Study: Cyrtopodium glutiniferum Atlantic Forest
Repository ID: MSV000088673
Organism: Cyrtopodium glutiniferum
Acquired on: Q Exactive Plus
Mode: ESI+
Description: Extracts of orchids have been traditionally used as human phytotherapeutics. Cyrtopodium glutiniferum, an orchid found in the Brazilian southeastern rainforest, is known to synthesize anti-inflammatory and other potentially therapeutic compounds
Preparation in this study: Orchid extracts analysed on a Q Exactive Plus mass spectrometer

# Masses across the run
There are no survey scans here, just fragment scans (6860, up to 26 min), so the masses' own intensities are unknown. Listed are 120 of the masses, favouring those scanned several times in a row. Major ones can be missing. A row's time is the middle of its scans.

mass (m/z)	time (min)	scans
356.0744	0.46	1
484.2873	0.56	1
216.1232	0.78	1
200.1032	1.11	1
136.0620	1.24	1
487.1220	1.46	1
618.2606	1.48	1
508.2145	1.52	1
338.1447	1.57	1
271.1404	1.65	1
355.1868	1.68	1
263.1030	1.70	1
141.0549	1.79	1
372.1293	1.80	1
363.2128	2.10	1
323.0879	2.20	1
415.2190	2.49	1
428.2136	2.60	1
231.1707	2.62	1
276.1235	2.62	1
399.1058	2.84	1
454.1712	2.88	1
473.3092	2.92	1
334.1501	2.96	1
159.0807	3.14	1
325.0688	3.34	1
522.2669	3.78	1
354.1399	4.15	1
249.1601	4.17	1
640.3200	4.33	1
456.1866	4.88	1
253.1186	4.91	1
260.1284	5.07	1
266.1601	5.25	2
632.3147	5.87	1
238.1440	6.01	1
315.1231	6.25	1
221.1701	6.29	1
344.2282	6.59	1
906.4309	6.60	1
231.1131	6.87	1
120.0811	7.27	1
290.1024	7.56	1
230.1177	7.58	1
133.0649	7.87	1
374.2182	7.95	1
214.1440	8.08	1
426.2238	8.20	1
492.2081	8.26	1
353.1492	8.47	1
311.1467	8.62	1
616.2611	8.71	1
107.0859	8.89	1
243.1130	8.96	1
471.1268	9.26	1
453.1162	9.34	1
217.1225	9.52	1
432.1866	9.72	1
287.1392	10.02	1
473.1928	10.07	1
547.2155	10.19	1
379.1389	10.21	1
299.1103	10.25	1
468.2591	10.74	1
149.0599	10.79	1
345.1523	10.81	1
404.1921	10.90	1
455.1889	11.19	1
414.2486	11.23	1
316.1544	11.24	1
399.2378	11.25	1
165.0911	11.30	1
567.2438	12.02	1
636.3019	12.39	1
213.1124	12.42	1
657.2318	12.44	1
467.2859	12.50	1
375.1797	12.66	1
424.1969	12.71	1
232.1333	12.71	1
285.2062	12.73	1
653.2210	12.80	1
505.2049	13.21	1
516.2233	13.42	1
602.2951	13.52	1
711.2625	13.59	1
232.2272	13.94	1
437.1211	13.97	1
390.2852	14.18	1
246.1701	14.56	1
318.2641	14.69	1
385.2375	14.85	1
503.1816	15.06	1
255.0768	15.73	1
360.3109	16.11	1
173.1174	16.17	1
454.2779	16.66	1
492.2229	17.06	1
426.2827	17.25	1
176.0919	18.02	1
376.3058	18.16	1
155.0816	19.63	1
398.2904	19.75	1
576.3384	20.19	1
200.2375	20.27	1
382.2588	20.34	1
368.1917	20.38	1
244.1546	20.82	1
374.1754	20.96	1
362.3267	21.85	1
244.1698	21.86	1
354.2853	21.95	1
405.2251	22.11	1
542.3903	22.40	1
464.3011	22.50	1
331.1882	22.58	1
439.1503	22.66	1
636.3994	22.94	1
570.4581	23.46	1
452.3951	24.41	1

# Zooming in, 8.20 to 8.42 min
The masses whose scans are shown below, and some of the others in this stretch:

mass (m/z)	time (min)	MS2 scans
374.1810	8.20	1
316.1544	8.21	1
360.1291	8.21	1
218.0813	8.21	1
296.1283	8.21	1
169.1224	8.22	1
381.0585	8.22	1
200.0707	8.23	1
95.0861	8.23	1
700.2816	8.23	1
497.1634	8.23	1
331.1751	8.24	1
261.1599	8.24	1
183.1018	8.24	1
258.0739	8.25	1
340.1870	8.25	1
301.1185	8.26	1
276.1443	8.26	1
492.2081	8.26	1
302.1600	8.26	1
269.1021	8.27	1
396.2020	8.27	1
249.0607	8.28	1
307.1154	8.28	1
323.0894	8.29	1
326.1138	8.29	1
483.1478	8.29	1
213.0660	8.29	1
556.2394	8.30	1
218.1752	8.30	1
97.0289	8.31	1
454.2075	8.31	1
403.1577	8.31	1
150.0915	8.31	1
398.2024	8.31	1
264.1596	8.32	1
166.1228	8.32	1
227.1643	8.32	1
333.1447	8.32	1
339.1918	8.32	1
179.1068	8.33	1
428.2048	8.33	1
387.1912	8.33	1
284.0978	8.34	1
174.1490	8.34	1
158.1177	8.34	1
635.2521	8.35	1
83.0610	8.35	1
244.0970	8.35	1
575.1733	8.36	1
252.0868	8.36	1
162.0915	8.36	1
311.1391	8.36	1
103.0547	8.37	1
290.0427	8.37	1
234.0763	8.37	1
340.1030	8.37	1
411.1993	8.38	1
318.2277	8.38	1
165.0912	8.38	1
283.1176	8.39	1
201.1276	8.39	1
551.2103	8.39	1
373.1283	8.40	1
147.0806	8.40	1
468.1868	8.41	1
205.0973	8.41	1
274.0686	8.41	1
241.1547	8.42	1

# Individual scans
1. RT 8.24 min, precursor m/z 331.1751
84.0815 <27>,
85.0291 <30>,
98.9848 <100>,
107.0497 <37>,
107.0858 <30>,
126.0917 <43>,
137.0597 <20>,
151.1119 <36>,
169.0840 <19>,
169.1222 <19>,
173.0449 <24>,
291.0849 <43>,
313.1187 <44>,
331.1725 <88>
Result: Mass differences fit C6H10O5 to 169.1222, C6H12O6 to 151.1119. Fragments with one fitting formula: 151.1119 C10H15O+, 126.0917 C7H12NO+, 107.0858 C8H11+, 107.0497 C7H7O+, 85.0291 C4H5O2+, 84.0815 C5H10N+. Formula: undetermined. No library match.

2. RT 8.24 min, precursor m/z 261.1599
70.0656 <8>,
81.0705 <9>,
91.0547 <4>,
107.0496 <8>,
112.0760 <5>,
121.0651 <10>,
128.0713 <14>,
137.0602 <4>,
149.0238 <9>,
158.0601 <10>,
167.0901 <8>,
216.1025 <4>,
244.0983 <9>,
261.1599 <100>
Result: Best ion formula, uncertain: C15H21N2O2+. Estimated probability 0.83.
Assigned peaks: 70.0656 C4H8N+ | 81.0705 C6H9+ | 91.0547 C7H7+ | 107.0496 C7H7O+ | 112.0760 C6H10NO+ | 121.0651 C8H9O+ | 128.0713 C6H10NO2+ | 137.0602 C8H9O2+ | 158.0601 C10H8NO+ | 216.1025 C13H14NO2+ (C2H7N lost) | 261.1599 C15H21N2O2+ (precursor)

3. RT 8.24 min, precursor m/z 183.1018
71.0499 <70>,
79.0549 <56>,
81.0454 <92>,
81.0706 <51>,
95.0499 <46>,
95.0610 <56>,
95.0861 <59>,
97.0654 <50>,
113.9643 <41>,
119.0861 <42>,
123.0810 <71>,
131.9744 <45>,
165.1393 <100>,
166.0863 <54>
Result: Composition C10H15O3+; not identified further. Estimated probability 0.99.
Assigned peaks: 71.0499 C4H7O+ | 79.0549 C6H7+ | 81.0706 C6H9+ | 95.0499 C6H7O+ (C4H8O2 lost) | 95.0861 C7H11+ (C3H4O3 lost) | 97.0654 C6H9O+ (C4H6O2 lost) | 119.0861 C9H11+ (CH2O2 + H2O lost) | 123.0810 C8H11O+ (C2H4O2 lost)

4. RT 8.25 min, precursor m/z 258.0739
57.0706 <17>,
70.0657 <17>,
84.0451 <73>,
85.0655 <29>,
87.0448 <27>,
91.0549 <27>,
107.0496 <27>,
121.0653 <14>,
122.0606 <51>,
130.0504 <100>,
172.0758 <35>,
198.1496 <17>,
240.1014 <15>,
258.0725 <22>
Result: Fragments with one fitting formula: 130.0504 C5H8NO3+, 122.0606 C7H8NO+, 121.0653 C8H9O+, 107.0496 C7H7O+, 91.0549 C7H7+, 87.0448 C4H7O2+, 85.0655 C5H9O+, 84.0451 C4H6NO+, 70.0657 C4H8N+. Formula candidates: C7H17NO7P+ 0.36. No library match.

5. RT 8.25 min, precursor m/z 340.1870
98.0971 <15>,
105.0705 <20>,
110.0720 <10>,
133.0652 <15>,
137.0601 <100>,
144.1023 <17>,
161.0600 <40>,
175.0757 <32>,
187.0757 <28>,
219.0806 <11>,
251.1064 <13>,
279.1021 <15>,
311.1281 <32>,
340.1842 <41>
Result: Fragments with one fitting formula: 144.1023 C7H14NO2+, 110.0720 C5H8N3+, 105.0705 C8H9+, 98.0971 C6H12N+. Formula: undetermined. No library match.

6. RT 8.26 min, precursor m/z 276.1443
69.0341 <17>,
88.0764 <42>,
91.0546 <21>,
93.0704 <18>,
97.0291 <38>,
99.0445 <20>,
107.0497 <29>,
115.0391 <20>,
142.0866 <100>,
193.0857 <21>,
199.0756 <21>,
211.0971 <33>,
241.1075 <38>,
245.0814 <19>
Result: Best ion formula, uncertain: C12H22NO6+. Estimated probability 0.80.
Assigned peaks: 69.0341 C4H5O+ | 91.0546 C7H7+ | 93.0704 C7H9+ | 97.0291 C5H5O2+ | 99.0445 C5H7O2+ | 107.0497 C7H7O+ | 115.0391 C5H7O3+ | 211.0971 C11H15O4+ | 241.1075 C12H17O5+ (H2O + NH3 lost)

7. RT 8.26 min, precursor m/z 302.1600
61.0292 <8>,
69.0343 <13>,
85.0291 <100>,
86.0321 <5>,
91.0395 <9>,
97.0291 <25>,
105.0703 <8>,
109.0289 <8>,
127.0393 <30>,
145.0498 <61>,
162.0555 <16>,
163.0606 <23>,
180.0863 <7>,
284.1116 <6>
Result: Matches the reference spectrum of Phenylethyl 2-Glucoside. Formula C14H20O6, ion [M+NH4]+, structure OCC1OC(OCCc2ccccc2)C(O)C(O)C1O. Stereochemistry is not determined.
Assigned peaks: 61.0292 C2H5O2+ | 69.0343 C4H5O+ | 85.0291 C4H5O2+ | 91.0395 C3H7O3+ | 97.0291 C5H5O2+ | 105.0703 C8H9+ | 109.0289 C6H5O2+ | 127.0393 C6H7O3+ | 145.0498 C6H9O4+ | 163.0606 C6H11O5+

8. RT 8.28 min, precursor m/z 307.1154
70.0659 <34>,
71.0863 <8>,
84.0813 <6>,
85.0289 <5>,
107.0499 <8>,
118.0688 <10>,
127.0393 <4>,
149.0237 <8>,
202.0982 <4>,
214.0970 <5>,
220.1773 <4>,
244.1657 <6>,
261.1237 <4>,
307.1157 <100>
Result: Appears at about the same time as scan 7, and the two masses fit one molecule, C14H20O6, as [M+NH4]+ there and [M+Na]+ here. Going by this scan only: Fragments with one fitting formula: 127.0393 C6H7O3+, 107.0499 C7H7O+, 85.0289 C4H5O2+, 84.0813 C5H10N+, 71.0863 C5H11+, 70.0659 C4H8N+. Formula: undetermined. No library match.

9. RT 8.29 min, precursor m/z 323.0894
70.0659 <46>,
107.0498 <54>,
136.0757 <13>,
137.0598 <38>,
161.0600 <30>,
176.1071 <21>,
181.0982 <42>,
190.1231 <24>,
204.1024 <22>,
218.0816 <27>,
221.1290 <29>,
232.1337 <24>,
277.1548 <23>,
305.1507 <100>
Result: Comes out with scan 7, and the two masses fit one molecule, C14H20O6, as [M+NH4]+ there and [M+K]+ here. Without that clue: Fragments with one fitting formula: 107.0498 C7H7O+, 70.0659 C4H8N+. Formula: undetermined. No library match.

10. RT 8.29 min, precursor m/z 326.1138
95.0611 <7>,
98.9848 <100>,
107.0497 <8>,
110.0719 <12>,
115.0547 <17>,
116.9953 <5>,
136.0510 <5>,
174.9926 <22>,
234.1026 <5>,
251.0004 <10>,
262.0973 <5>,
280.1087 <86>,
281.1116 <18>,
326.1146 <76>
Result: Mass differences fit CH2O2 to 280.1087. Fragments with one fitting formula: 115.0547 C9H7+, 110.0719 C5H8N3+, 107.0497 C7H7O+, 95.0611 C5H7N2+. Formula: undetermined. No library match.

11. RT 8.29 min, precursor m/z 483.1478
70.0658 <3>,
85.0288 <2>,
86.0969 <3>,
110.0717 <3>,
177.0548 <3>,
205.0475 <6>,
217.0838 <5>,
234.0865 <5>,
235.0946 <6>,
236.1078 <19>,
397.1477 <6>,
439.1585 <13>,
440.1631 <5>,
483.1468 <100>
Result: Mass differences fit CO2 to 439.1585, C3H2O3 to 397.1477. Fragments with one fitting formula: 110.0717 C5H8N3+, 86.0969 C5H12N+, 85.0288 C4H5O2+, 70.0658 C4H8N+. Formula: undetermined. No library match.

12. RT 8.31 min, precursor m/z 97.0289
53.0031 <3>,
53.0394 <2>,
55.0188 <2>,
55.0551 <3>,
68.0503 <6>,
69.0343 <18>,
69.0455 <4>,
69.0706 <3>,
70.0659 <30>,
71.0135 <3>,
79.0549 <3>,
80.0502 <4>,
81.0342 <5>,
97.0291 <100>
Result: Mass differences fit CO to 69.0343. Fragments with one fitting formula: 81.0342 C5H5O+, 71.0135 C3H3O2+, 69.0343 C4H5O+. Formula: undetermined. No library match.

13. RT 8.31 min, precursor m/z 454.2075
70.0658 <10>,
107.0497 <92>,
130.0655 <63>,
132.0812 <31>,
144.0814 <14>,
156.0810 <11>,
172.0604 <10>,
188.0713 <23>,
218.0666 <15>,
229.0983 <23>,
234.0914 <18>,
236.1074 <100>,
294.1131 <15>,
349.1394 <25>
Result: Fragments with one fitting formula: 156.0810 C11H10N+, 144.0814 C10H10N+, 132.0812 C9H10N+, 130.0655 C9H8N+, 107.0497 C7H7O+, 70.0658 C4H8N+. Formula: undetermined. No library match.

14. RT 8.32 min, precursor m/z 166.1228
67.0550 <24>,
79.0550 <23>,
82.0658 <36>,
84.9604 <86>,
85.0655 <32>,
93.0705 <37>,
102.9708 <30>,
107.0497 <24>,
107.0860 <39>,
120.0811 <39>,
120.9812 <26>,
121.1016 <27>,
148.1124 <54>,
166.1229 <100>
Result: Composition C10H16NO+; not identified further. Estimated probability 0.99.
Assigned peaks: 67.0550 C5H7+ (C5H9NO lost) | 79.0550 C6H7+ (C4H9NO lost) | 82.0658 C5H8N+ (C5H8O lost) | 85.0655 C5H9O+ (C5H7N lost) | 93.0705 C7H9+ (C3H7NO lost) | 107.0497 C7H7O+ (C3H9N lost) | 107.0860 C8H11+ (C2H5NO lost) | 120.0811 C8H10N+ (C2H6O lost) | 121.1016 C9H13+ (CH3NO lost) | 148.1124 C10H14N+ (H2O lost) | 166.1229 C10H16NO+ (precursor)

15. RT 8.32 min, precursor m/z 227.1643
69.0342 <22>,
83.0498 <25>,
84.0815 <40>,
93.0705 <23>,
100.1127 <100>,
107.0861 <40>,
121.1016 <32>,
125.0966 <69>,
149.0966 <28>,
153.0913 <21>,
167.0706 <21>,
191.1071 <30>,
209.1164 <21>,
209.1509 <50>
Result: Fragments with one fitting formula: 125.0966 C8H13O+, 121.1016 C9H13+, 107.0861 C8H11+, 93.0705 C7H9+, 83.0498 C5H7O+, 69.0342 C4H5O+. Formula: undetermined. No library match.

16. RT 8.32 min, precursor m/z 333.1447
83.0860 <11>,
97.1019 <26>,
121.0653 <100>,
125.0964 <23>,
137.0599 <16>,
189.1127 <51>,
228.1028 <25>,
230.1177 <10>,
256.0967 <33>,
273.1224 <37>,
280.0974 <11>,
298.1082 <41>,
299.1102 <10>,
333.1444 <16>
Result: Best ion formula, uncertain: C17H21N2O5+. This scan alone may not settle the call. Estimated probability 0.77.
Assigned peaks: 83.0860 C6H11+ | 97.1019 C7H13+ | 121.0653 C8H9O+ | 125.0964 C8H13O+ | 137.0599 C8H9O2+ | 189.1127 C9H17O4+ | 228.1028 C14H14NO2+ | 230.1177 C14H16NO2+ | 280.0974 C17H14NO3+ (2 H2O + NH3 lost) | 298.1082 C17H16NO4+ (H2O + NH3 lost) | 333.1444 C17H21N2O5+ (precursor)

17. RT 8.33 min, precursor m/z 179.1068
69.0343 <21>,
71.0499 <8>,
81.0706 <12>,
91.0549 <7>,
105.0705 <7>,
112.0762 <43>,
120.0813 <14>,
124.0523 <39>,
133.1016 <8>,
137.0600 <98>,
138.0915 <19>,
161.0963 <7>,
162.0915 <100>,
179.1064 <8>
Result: Mass differences fit C3H6 to 137.0600. Fragments with one fitting formula: 161.0963 C11H13O+, 138.0915 C8H12NO+, 133.1016 C10H13+, 120.0813 C8H10N+, 112.0762 C6H10NO+, 105.0705 C8H9+, 91.0549 C7H7+, 81.0706 C6H9+, 71.0499 C4H7O+, 69.0343 C4H5O+. Formula: undetermined. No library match.

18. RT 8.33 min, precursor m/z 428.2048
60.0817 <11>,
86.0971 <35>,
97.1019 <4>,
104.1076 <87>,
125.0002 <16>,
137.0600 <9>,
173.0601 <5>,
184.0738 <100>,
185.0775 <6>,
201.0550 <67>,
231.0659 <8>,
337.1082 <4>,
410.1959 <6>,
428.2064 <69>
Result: Probably LPC 9:1;O2, C17H34NO9P, as [M+H]+. Estimated probability 0.82.
Assigned peaks: 60.0817 C3H10N+ | 86.0971 C5H12N+ | 97.1019 C7H13+ | 104.1076 C5H14NO+ | 125.0002 C2H6O4P+ | 137.0600 C8H9O2+ | 173.0601 C11H9O2+ | 184.0738 C5H15NO4P+ | 201.0550 C12H9O3+ | 231.0659 C13H11O4+ | 410.1959 C17H33NO8P+ (H2O lost) | 428.2064 C17H35NO9P+ (precursor)

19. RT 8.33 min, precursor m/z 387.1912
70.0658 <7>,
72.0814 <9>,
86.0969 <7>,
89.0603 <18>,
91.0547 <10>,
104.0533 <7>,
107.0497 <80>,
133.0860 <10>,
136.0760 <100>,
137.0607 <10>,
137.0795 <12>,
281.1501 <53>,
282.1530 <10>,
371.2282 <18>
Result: Fragments with one fitting formula: 137.0607 C8H9O2+, 136.0760 C8H10NO+, 133.0860 C6H13O3+, 107.0497 C7H7O+, 91.0547 C7H7+, 89.0603 C4H9O2+, 86.0969 C5H12N+, 72.0814 C4H10N+, 70.0658 C4H8N+. Formula candidates: C21H27N2O5+ 0.28. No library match.

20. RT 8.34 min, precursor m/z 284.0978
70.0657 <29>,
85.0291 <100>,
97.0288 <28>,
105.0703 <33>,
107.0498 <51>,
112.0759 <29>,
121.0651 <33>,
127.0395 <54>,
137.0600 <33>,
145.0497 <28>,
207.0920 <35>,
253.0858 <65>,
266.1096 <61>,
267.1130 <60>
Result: Composition C9H18NO9+; not identified further. This scan alone may not settle the call. Estimated probability 0.96.
Assigned peaks: 85.0291 C4H5O2+ | 97.0288 C5H5O2+ | 105.0703 C8H9+ | 107.0498 C7H7O+ | 121.0651 C8H9O+ | 127.0395 C6H7O3+ | 137.0600 C8H9O2+ | 145.0497 C6H9O4+

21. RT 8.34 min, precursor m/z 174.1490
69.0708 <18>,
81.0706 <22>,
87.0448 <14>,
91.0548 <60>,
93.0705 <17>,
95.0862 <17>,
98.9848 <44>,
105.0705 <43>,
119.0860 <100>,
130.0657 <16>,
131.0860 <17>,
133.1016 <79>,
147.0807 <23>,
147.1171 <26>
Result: Composition C9H20NO2+; not identified further. Some main peaks are unassigned, so the spectrum may be mixed.

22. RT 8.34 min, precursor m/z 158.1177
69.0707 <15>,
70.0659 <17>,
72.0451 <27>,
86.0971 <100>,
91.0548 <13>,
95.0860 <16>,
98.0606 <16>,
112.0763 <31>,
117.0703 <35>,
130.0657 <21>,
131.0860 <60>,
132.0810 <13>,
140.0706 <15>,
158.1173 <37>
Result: Ion C8H16NO2+, likely [M+H]+ of C8H15NO2; structure open. Estimated probability 0.83.
Assigned peaks: 69.0707 C5H9+ (C3H7NO2 lost) | 70.0659 C4H8N+ (C4H8O2 lost) | 72.0451 C3H6NO+ (C5H10O lost) | 86.0971 C5H12N+ (C3H4O2 lost) | 91.0548 C7H7+ | 95.0860 C7H11+ (CH5NO2 lost) | 98.0606 C5H8NO+ (C3H8O lost) | 112.0763 C6H10NO+ (C2H6O lost) | 158.1173 C8H16NO2+ (precursor)

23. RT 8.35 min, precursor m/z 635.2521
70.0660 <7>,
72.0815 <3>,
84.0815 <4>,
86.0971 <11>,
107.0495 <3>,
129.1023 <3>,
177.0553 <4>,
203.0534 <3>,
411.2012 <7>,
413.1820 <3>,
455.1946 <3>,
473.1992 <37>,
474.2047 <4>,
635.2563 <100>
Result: Fragments with one fitting formula: 129.1023 C6H13N2O+, 107.0495 C7H7O+, 86.0971 C5H12N+, 84.0815 C5H10N+, 72.0815 C4H10N+. Formula: undetermined. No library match.

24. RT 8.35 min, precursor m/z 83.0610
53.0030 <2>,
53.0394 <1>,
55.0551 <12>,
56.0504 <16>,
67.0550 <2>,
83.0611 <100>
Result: Best ion formula, uncertain: C4H7N2+. Estimated probability 0.83.
Candidates for C4H6N2 [M+H]+, with the chance of each: Fomepizole, Cc1cn[nH]c1 0.09 | 4-methylimidazole, Cc1cnc[nH]1 0.07 | 1-Methylimidazole, Cn1ccnc1 0.05 | 2-Methylimidazole, Cc1ncc[nH]1 0.04 | none of these 0.75
Assigned peaks: 56.0504 C3H6N+ (HCN lost) | 83.0611 C4H7N2+ (precursor)

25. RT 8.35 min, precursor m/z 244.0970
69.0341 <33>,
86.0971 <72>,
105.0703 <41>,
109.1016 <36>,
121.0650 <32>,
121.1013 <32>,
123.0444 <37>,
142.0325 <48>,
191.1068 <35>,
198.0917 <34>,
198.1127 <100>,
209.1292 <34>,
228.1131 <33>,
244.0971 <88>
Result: Best ion formula, uncertain: C14H14NO3+. This scan alone may not settle the call.

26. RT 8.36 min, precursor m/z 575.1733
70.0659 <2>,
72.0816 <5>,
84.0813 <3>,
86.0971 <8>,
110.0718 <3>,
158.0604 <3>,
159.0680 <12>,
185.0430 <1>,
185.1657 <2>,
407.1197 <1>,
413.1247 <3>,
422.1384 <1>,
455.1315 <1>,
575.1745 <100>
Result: Fragments with one fitting formula: 158.0604 C10H8NO+, 110.0718 C5H8N3+, 86.0971 C5H12N+, 84.0813 C5H10N+, 70.0659 C4H8N+. Formula: undetermined. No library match.

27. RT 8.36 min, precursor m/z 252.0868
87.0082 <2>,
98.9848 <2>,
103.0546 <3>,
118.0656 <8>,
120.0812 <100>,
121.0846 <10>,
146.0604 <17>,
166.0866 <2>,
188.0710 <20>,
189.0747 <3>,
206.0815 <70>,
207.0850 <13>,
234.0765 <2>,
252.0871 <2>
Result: Likely n-carboxyacetyl-d-phenylalanine, O=C(O)CC(=O)NC(Cc1ccccc1)C(=O)O (C12H13NO5, [M+H]+). Estimated probability 0.74. Class: Carboxylic acids and derivatives.
Candidates for C12H13NO5 [M+H]+, with the chance of each: n-carboxyacetyl-d-phenylalanine, O=C(O)CC(=O)NC(Cc1ccccc1)C(=O)O 0.74 | none of these 0.26
Assigned peaks: 118.0656 C8H8N+ | 120.0812 C8H10N+ phenylalanine immonium | 146.0604 C9H8NO+ | 188.0710 C11H10NO2+ (CH2O2 + H2O lost) | 206.0815 C11H12NO3+ (CH2O2 lost) | 252.0871 C12H14NO5+ (precursor)

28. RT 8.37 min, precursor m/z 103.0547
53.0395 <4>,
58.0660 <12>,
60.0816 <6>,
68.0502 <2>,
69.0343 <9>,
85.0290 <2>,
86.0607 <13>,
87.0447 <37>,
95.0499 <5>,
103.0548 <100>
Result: Composition C8H7+; not identified further. May be an in-source fragment.

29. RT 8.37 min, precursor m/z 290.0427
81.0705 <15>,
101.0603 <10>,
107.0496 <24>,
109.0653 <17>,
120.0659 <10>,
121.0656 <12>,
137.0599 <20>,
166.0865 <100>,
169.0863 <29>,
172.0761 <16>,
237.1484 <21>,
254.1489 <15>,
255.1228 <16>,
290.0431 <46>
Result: [M+K]+ of C12H13NO5; best candidate, uncertain: n-carboxyacetyl-d-phenylalanine, O=C(O)CC(=O)NC(Cc1ccccc1)C(=O)O. Estimated probability 0.69. Class: Carboxylic acids and derivatives. Another ion of the same compound would help confirm this.
Assigned peaks: 81.0705 C6H9+ | 101.0603 C5H9O2+ | 107.0496 C7H7O+ | 109.0653 C7H9O+ | 120.0659 C4H10NO3+ | 121.0656 C8H9O+ | 137.0599 C8H9O2+ | 166.0865 C9H12NO2+ | 169.0863 C9H13O3+ | 172.0761 C11H10NO+ | 290.0431 C12H13KNO5+ (precursor)

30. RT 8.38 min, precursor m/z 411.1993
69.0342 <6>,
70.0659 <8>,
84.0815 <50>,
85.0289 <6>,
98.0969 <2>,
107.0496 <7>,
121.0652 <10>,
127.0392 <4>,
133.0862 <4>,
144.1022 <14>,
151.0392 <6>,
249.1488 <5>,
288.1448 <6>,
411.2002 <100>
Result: Fragments with one fitting formula: 151.0392 C8H7O3+, 144.1022 C7H14NO2+, 133.0862 C6H13O3+, 127.0392 C6H7O3+, 121.0652 C8H9O+, 107.0496 C7H7O+, 85.0289 C4H5O2+, 84.0815 C5H10N+, 70.0659 C4H8N+, 69.0342 C4H5O+. Formula: undetermined. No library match.

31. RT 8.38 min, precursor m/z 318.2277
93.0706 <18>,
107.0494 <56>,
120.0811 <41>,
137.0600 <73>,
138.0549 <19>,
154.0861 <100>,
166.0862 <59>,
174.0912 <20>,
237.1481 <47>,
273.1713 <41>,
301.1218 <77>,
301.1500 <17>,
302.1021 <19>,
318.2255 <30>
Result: Best ion formula, uncertain: C16H32NO5+. This spectrum alone may not be enough to confirm it. Estimated probability 0.51.
Assigned peaks: 93.0706 C7H9+ | 107.0494 C7H7O+ | 137.0600 C8H9O2+ | 154.0861 C8H12NO2+ | 166.0862 C9H12NO2+ | 174.0912 C11H12NO+ | 273.1713 C14H25O5+ (C2H7N lost) | 318.2255 C16H32NO5+ (precursor)

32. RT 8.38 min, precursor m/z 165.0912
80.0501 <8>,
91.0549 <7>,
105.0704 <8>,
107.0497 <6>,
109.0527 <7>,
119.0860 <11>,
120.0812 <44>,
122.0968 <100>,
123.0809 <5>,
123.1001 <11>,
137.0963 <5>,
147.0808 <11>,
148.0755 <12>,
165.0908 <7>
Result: Mass differences fit H2O to 147.0808, CH2O2 to 119.0860. Fragments with one fitting formula: 137.0963 C9H13O+, 123.0809 C8H11O+, 120.0812 C8H10N+, 119.0860 C9H11+, 107.0497 C7H7O+, 105.0704 C8H9+, 91.0549 C7H7+. Formula: undetermined. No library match.

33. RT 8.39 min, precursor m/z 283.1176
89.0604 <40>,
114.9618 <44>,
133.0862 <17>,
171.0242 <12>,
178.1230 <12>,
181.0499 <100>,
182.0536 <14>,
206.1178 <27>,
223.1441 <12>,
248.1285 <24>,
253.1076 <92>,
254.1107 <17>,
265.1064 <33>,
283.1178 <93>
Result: Best ion formula, uncertain: C14H19O6+. This spectrum alone may not be enough to confirm it. Estimated probability 0.55.
Assigned peaks: 89.0604 C4H9O2+ | 133.0862 C6H13O3+ | 181.0499 C9H9O4+ | 253.1076 C13H17O5+ (CH2O lost) | 283.1178 C14H19O6+ (precursor)

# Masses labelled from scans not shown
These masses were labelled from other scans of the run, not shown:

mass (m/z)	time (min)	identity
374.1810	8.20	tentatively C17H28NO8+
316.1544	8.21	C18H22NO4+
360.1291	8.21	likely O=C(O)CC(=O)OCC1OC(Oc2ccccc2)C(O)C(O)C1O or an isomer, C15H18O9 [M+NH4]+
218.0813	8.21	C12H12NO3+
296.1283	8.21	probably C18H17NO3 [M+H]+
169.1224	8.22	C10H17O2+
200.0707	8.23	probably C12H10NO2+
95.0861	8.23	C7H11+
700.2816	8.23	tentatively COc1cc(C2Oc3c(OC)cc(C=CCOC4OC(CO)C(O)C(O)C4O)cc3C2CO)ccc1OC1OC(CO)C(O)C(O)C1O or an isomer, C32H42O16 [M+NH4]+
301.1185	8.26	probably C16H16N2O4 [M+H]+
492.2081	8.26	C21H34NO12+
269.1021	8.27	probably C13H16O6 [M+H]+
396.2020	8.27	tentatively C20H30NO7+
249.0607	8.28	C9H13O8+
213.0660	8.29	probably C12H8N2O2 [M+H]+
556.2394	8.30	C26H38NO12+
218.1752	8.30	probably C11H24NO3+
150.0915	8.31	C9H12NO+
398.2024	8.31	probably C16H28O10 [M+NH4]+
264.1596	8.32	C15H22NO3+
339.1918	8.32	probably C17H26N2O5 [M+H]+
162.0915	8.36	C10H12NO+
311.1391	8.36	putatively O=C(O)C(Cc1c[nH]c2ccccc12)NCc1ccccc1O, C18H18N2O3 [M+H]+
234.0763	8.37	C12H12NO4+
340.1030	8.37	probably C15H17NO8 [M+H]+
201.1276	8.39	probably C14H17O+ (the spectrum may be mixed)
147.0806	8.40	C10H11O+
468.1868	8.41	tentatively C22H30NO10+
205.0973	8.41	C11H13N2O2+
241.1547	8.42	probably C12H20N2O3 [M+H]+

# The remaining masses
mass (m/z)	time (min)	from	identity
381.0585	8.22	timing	probably [M+K]+ of the molecule that gives 360.1291 (likely O=C(O)CC(=O)OCC1OC(Oc2ccccc2)C(O)C(O)C1O or an isomer)
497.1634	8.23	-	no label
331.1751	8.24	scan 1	no label
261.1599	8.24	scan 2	tentatively C15H21N2O2+
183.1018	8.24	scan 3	C10H15O3+
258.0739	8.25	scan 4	no label
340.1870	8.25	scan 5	no label
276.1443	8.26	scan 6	tentatively C12H22NO6+
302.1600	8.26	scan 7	putatively Phenylethyl 2-Glucoside or an isomer, C14H20O6 [M+NH4]+
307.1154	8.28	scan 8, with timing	probably [M+Na]+ of the molecule that gives 302.1600 (putatively Phenylethyl 2-Glucoside or an isomer)
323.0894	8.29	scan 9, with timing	probably [M+K]+ of the molecule that gives 302.1600 (putatively Phenylethyl 2-Glucoside or an isomer)
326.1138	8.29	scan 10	no label
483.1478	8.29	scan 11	no label
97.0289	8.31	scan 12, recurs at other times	no label (perhaps background, or a peak's tail)
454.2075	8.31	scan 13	no label
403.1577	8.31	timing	probably [M+Na]+ of the molecule that gives 398.2024 (C16H28O10)
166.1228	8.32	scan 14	C10H16NO+
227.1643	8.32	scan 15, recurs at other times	no label (perhaps background, or a peak's tail)
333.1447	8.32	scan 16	tentatively C17H21N2O5+
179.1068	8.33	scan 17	no label
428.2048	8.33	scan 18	likely LPC 9:1;O2, C17H34NO9P [M+H]+
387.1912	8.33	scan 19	no label
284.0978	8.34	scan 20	probably C9H18NO9+
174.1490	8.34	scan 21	probably C9H20NO2+ (the spectrum may be mixed)
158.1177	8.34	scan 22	probably C8H15NO2 [M+H]+
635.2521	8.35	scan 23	no label
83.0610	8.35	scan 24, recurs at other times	tentatively C4H7N2+ (perhaps background, or a peak's tail)
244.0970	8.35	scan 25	tentatively C14H14NO3+
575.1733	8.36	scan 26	no label
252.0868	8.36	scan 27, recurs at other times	likely n-carboxyacetyl-d-phenylalanine, C12H13NO5 [M+H]+ (perhaps background, or a peak's tail)
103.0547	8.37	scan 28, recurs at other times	probably C8H7+ (perhaps background, or a peak's tail)
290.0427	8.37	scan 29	tentatively n-carboxyacetyl-d-phenylalanine, C12H13NO5 [M+K]+
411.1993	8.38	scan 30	no label
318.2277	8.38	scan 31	tentatively C16H32NO5+
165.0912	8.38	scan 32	no label
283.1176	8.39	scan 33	tentatively C14H19O6+
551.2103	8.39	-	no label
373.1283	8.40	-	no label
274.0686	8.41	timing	probably [M+Na]+ of the molecule that gives 290.0427 (tentatively n-carboxyacetyl-d-phenylalanine)

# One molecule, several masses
- At 8.21 min, 2 masses probably come from one molecule, likely O=C(O)CC(=O)OCC1OC(Oc2ccccc2)C(O)C(O)C1O or an isomer (C15H18O9): 360.1291 [M+NH4]+ and 381.0585 [M+K]+.
- At 8.26 min, 3 masses probably come from one molecule, putatively Phenylethyl 2-Glucoside or an isomer (C14H20O6): 302.1600 [M+NH4]+, 307.1154 [M+Na]+ and 323.0894 [M+K]+.
- At 8.31 min, 2 masses probably come from one molecule, C16H28O10: 398.2024 [M+NH4]+ and 403.1577 [M+Na]+.
- At 8.37 min, 2 masses probably come from one molecule, tentatively n-carboxyacetyl-d-phenylalanine (C12H13NO5): 290.0427 [M+K]+ and 274.0686 [M+Na]+.